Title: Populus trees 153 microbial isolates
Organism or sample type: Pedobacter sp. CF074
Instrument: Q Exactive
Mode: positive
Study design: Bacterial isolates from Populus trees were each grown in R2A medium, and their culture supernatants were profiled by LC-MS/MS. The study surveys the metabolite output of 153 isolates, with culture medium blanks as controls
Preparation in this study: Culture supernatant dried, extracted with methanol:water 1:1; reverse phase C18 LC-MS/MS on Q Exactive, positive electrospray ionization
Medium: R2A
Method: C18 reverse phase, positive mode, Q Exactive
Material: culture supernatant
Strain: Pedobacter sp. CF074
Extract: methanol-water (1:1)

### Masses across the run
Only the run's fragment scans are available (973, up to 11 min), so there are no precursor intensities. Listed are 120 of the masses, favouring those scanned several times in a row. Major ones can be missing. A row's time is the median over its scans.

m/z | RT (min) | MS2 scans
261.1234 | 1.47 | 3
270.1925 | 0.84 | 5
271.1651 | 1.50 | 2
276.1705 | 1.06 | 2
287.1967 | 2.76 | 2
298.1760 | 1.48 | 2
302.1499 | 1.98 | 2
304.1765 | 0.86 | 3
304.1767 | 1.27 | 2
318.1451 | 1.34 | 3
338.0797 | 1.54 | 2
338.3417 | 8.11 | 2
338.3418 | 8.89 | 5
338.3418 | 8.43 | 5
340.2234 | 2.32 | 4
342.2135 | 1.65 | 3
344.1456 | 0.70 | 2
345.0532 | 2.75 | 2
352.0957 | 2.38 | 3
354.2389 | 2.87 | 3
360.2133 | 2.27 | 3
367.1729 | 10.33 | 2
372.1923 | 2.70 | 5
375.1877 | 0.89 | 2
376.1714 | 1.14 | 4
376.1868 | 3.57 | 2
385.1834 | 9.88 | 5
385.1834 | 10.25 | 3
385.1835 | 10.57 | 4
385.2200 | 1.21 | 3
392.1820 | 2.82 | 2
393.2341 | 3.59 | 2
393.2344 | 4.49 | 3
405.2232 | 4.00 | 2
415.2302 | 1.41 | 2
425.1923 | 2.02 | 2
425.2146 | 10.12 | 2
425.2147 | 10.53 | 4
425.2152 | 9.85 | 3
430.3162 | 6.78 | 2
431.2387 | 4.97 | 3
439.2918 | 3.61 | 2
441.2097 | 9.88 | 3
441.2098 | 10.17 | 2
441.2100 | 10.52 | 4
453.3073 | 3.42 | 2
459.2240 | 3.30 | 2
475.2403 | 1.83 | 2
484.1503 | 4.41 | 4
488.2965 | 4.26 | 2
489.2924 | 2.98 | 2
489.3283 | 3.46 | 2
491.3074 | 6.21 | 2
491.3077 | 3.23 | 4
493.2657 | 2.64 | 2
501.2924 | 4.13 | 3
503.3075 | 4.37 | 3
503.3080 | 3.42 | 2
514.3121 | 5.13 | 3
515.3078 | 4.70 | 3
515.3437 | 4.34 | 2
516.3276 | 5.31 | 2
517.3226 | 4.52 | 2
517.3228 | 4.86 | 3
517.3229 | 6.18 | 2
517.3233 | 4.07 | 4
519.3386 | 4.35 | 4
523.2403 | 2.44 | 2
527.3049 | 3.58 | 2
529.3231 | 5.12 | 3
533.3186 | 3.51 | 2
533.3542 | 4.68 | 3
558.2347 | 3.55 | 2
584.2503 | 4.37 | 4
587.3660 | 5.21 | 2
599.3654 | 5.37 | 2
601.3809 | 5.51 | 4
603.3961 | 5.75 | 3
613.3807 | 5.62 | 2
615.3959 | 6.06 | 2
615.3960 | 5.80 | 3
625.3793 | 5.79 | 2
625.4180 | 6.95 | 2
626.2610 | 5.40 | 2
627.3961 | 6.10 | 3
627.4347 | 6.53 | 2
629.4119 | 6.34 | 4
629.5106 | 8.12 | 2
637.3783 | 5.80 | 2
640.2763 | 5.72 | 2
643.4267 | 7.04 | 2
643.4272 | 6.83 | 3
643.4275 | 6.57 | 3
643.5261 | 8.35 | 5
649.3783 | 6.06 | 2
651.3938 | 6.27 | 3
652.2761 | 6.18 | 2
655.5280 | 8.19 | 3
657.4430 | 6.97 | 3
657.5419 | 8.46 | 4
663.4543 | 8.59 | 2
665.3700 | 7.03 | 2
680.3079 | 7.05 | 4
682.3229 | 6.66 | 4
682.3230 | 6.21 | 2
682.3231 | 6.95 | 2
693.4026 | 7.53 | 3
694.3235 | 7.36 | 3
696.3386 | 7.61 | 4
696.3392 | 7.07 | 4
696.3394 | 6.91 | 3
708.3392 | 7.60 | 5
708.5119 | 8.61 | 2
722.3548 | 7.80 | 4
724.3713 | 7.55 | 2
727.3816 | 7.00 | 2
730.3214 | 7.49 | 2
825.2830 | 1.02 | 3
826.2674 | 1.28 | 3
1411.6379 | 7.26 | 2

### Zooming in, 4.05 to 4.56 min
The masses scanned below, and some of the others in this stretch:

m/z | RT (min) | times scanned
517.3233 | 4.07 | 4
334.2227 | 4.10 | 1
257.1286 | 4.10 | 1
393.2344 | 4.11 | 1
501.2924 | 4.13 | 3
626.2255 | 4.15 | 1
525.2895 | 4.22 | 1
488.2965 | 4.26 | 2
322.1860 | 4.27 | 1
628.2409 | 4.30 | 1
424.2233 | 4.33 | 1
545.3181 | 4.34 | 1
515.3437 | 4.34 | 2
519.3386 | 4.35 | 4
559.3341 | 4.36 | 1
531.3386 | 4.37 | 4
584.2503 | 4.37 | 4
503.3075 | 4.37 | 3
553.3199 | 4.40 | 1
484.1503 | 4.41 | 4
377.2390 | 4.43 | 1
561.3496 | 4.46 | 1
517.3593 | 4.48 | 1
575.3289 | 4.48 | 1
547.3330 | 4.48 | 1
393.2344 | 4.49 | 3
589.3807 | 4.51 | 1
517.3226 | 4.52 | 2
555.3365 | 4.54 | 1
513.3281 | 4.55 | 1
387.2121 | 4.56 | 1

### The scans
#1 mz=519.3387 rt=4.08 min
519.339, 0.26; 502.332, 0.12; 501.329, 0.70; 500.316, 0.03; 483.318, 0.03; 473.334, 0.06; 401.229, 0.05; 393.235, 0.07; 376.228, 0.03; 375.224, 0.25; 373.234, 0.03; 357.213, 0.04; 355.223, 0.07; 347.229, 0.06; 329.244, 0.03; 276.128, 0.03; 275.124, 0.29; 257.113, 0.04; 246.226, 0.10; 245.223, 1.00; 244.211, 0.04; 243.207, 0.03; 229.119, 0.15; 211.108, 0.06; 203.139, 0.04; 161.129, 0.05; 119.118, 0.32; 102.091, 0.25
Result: Neutral losses: H2O to 501.329. By mass alone: 119.118 C5H15N2O+, 102.091 C5H12NO+. Formula candidates: C24H47N4O8+ 0.39. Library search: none.

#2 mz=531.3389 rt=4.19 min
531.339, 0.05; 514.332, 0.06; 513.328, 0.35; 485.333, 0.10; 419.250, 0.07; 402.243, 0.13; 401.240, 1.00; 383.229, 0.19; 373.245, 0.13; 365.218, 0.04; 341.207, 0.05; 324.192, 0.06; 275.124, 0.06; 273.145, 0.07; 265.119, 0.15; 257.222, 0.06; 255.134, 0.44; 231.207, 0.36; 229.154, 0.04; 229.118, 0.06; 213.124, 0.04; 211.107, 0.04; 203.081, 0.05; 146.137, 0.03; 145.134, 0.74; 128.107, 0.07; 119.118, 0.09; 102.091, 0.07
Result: Neutral losses: H2O to 513.328, CH2O2 to 485.333. Fragments: 401.240 C18H33N4O6+, 255.134 C12H19N2O4+, 231.207 C12H27N2O2+, 145.134 C7H17N2O+. Best ion formula, uncertain: C25H47N4O8+.

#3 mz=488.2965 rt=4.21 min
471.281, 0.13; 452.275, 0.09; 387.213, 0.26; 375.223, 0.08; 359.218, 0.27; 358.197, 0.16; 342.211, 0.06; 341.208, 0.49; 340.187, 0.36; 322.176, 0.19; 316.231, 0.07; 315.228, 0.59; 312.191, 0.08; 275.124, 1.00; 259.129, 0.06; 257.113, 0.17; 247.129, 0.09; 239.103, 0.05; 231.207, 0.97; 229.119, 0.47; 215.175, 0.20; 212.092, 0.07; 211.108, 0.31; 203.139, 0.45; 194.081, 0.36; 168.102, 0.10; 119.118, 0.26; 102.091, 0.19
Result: Peaks explained: 315.228 C16H31N2O4+, 275.124 C11H19N2O6+, 231.207 C12H27N2O2+. Best ion formula, uncertain: C23H42N3O8+.

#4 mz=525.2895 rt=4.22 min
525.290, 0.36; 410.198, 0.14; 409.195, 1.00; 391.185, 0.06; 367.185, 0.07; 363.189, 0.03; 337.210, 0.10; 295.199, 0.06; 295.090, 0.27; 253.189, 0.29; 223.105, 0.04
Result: C23H42N4NaO8+; most likely C23H42N4O8 as [M+Na]+. No structure assigned. This ion alone may not settle the call.

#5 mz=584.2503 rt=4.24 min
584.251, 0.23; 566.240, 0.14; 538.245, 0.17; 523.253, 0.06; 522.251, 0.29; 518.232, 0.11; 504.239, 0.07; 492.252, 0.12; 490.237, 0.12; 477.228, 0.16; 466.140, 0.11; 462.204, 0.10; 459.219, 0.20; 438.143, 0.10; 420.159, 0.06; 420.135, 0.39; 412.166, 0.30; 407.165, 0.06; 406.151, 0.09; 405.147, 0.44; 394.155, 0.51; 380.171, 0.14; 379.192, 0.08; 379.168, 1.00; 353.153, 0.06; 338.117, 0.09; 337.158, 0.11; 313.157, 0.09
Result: Neutral losses: H2O to 566.240, CH2O2 to 538.245. Formula: undetermined. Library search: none.

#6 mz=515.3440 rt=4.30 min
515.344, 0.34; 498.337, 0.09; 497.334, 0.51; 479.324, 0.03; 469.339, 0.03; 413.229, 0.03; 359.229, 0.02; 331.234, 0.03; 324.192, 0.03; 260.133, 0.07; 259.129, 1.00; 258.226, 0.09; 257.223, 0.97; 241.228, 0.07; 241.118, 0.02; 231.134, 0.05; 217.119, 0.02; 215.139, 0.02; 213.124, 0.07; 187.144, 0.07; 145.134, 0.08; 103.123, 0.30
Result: Neutral losses: H2O to 497.334. Assigned ions: 497.334 C25H45N4O6+, 259.129 C11H19N2O5+, 257.223 C14H29N2O2+. C25H47N4O7+; most likely C25H46N4O7 as [M+H]+. No structure assigned.

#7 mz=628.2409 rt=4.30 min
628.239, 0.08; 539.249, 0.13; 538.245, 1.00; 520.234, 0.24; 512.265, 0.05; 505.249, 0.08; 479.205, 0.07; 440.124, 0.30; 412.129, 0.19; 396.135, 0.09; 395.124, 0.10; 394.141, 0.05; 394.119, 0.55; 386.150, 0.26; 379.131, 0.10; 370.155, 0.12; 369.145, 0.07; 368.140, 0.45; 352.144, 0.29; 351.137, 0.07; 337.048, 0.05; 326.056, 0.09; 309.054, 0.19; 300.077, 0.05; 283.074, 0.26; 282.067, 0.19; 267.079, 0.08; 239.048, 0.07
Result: Formula: undetermined. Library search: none.

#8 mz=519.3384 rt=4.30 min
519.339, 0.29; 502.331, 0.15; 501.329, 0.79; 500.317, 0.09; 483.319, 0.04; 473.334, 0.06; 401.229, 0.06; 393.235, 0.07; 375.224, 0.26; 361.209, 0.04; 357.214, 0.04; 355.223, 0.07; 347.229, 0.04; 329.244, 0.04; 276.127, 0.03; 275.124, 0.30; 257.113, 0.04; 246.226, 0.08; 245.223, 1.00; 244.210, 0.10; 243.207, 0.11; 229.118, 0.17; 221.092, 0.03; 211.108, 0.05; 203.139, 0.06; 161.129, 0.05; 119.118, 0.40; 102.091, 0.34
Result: Neutral losses: H2O to 501.329. By mass alone: 161.129 C7H17N2O2+, 119.118 C5H15N2O+, 102.091 C5H12NO+. Formula candidates: C24H47N4O8+ 0.32. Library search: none.

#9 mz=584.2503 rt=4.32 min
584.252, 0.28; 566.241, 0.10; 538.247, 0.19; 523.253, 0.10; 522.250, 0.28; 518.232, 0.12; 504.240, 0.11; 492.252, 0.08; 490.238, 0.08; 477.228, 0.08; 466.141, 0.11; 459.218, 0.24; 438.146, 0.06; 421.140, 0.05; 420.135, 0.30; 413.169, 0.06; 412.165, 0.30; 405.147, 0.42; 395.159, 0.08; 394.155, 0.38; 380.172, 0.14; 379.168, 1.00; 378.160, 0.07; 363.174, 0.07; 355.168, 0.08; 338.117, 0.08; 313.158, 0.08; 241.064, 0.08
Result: Neutral losses: H2O to 566.241. Formula: undetermined. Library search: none.

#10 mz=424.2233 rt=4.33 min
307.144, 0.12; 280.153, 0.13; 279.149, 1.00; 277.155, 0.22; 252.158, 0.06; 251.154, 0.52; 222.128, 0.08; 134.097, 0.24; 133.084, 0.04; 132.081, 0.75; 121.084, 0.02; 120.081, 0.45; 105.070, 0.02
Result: C24H30N3O4+; most likely C24H29N3O4 as [M+H]+. No structure assigned.

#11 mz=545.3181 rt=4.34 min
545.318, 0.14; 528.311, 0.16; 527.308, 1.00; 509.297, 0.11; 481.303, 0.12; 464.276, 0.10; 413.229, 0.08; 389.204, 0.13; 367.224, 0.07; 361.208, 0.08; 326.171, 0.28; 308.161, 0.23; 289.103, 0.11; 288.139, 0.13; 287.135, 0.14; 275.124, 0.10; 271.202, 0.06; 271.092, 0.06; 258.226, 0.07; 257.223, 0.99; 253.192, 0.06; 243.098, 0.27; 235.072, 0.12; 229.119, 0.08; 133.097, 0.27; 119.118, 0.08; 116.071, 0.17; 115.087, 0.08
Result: Fragment formulas: 527.308 C25H43N4O8+, 326.171 C15H24N3O5+, 257.223 C14H29N2O2+. C25H45N4O9+; most likely C25H44N4O9 as [M+H]+. No structure assigned.

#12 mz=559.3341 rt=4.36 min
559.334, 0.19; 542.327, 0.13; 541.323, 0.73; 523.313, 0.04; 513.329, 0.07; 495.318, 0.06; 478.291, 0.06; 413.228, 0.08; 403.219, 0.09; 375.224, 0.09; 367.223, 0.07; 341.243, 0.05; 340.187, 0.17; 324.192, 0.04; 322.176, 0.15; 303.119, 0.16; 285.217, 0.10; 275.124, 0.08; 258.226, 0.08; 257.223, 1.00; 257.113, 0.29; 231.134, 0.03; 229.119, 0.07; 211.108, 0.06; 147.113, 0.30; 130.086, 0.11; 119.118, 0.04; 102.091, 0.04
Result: Fragments: 541.323 C26H45N4O8+, 340.187 C16H26N3O5+, 303.119 C12H19N2O7+, 257.223 C14H29N2O2+, 257.113 C11H17N2O5+, 147.113 C6H15N2O2+. C26H47N4O9+; most likely C26H46N4O9 as [M+H]+. No structure assigned.

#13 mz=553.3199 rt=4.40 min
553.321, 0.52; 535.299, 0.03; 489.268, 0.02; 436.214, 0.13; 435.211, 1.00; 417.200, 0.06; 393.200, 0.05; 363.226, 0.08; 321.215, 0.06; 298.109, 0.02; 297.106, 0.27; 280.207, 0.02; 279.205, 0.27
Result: C25H46N4NaO8+; most likely C25H46N4O8 as [M+Na]+. No structure assigned. This ion alone may not settle the call.

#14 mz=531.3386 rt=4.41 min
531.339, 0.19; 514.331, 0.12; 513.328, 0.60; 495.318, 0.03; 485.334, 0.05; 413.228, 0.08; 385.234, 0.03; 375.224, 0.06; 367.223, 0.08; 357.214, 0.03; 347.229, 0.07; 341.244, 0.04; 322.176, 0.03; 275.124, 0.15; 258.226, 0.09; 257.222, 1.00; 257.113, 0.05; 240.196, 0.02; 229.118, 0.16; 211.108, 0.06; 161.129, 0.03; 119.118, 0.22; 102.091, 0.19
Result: Assigned product ions: 513.328 C25H45N4O7+, 257.222 C14H29N2O2+, 119.118 C5H15N2O+. C25H47N4O8+; most likely C25H46N4O8 as [M+H]+. No structure assigned. Likely class: Fatty Acyls.

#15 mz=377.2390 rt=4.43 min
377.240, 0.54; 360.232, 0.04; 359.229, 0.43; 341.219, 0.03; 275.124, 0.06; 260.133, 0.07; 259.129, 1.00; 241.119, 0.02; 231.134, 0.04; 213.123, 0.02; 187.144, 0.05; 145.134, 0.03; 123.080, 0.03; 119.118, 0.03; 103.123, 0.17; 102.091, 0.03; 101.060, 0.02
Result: Neutral losses: H2O to 359.229. Fragment formulas: 359.229 C16H31N4O5+, 275.124 C11H19N2O6+, 259.129 C11H19N2O5+, 103.123 C5H15N2+. Best ion formula, uncertain: C16H33N4O6+.

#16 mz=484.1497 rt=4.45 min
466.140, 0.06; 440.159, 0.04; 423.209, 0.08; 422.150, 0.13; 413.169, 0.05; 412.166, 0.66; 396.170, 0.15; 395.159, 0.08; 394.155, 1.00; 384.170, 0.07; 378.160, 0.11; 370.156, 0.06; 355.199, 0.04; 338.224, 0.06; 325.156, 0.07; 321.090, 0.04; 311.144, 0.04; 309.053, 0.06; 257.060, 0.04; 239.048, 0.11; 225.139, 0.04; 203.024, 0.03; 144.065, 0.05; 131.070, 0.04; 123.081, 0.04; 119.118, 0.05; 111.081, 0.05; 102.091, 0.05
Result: By mass alone: 144.065 C6H10NO3+, 119.118 C5H15N2O+. Formula: undetermined. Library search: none.

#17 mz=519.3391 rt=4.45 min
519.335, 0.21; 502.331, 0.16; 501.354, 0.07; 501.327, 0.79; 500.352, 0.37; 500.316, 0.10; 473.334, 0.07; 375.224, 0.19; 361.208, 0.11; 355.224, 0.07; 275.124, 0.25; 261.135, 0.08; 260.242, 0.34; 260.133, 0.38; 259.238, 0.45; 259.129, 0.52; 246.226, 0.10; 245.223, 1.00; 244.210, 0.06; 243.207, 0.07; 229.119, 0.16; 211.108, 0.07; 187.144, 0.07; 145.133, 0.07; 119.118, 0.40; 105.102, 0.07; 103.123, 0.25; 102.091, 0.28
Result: Neutral losses: H2O to 501.327. By mass alone: 145.133 C7H17N2O+, 119.118 C5H15N2O+, 105.102 C4H13N2O+, 103.123 C5H15N2+, 102.091 C5H12NO+. Formula candidates: C24H47N4O8+ 0.18. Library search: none.

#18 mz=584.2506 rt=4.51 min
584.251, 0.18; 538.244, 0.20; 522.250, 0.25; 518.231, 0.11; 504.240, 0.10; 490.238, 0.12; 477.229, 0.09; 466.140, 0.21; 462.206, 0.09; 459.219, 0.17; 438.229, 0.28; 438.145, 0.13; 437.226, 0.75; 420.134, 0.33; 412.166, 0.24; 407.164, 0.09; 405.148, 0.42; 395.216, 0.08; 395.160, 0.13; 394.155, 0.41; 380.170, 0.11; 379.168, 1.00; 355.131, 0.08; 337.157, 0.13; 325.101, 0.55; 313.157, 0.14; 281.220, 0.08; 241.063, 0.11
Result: Neutral losses: CH2O2 to 538.244. Formula: undetermined. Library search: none.

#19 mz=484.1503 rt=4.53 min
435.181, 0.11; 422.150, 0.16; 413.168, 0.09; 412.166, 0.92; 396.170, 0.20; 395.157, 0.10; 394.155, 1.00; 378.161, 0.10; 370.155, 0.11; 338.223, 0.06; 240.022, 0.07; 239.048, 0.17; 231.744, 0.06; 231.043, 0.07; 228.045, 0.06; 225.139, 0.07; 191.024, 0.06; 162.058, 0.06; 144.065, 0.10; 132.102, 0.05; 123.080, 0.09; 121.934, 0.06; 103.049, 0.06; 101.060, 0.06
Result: By mass alone: 144.065 C6H10NO3+, 132.102 C6H14NO2+, 123.080 C8H11O+, 101.060 C5H9O2+. Formula: undetermined. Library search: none.

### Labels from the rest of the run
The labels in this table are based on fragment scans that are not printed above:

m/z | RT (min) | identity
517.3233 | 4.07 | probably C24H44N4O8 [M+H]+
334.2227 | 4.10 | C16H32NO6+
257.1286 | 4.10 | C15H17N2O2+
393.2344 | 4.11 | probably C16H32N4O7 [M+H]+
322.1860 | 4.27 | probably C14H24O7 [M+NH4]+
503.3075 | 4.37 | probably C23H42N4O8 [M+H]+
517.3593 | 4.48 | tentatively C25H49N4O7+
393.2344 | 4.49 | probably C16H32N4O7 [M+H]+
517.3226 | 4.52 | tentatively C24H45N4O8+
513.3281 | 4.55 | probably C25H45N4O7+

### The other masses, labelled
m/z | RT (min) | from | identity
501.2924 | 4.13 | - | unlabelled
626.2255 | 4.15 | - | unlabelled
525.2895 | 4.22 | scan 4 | probably C23H42N4O8 [M+Na]+
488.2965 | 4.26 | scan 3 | tentatively C23H42N3O8+
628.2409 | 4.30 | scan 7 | unlabelled
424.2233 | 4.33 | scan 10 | probably C24H29N3O4 [M+H]+
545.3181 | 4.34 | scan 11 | probably C25H44N4O9 [M+H]+
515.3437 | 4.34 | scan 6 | probably C25H46N4O7 [M+H]+
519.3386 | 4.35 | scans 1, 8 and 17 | unlabelled
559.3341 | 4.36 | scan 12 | probably C26H46N4O9 [M+H]+
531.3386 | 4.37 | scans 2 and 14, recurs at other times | probably C25H46N4O8 [M+H]+ (perhaps background, or a peak's tail)
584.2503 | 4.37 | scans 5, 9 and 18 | unlabelled
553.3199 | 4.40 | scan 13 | probably C25H46N4O8 [M+Na]+
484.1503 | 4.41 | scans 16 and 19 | unlabelled
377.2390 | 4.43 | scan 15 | tentatively C16H33N4O6+
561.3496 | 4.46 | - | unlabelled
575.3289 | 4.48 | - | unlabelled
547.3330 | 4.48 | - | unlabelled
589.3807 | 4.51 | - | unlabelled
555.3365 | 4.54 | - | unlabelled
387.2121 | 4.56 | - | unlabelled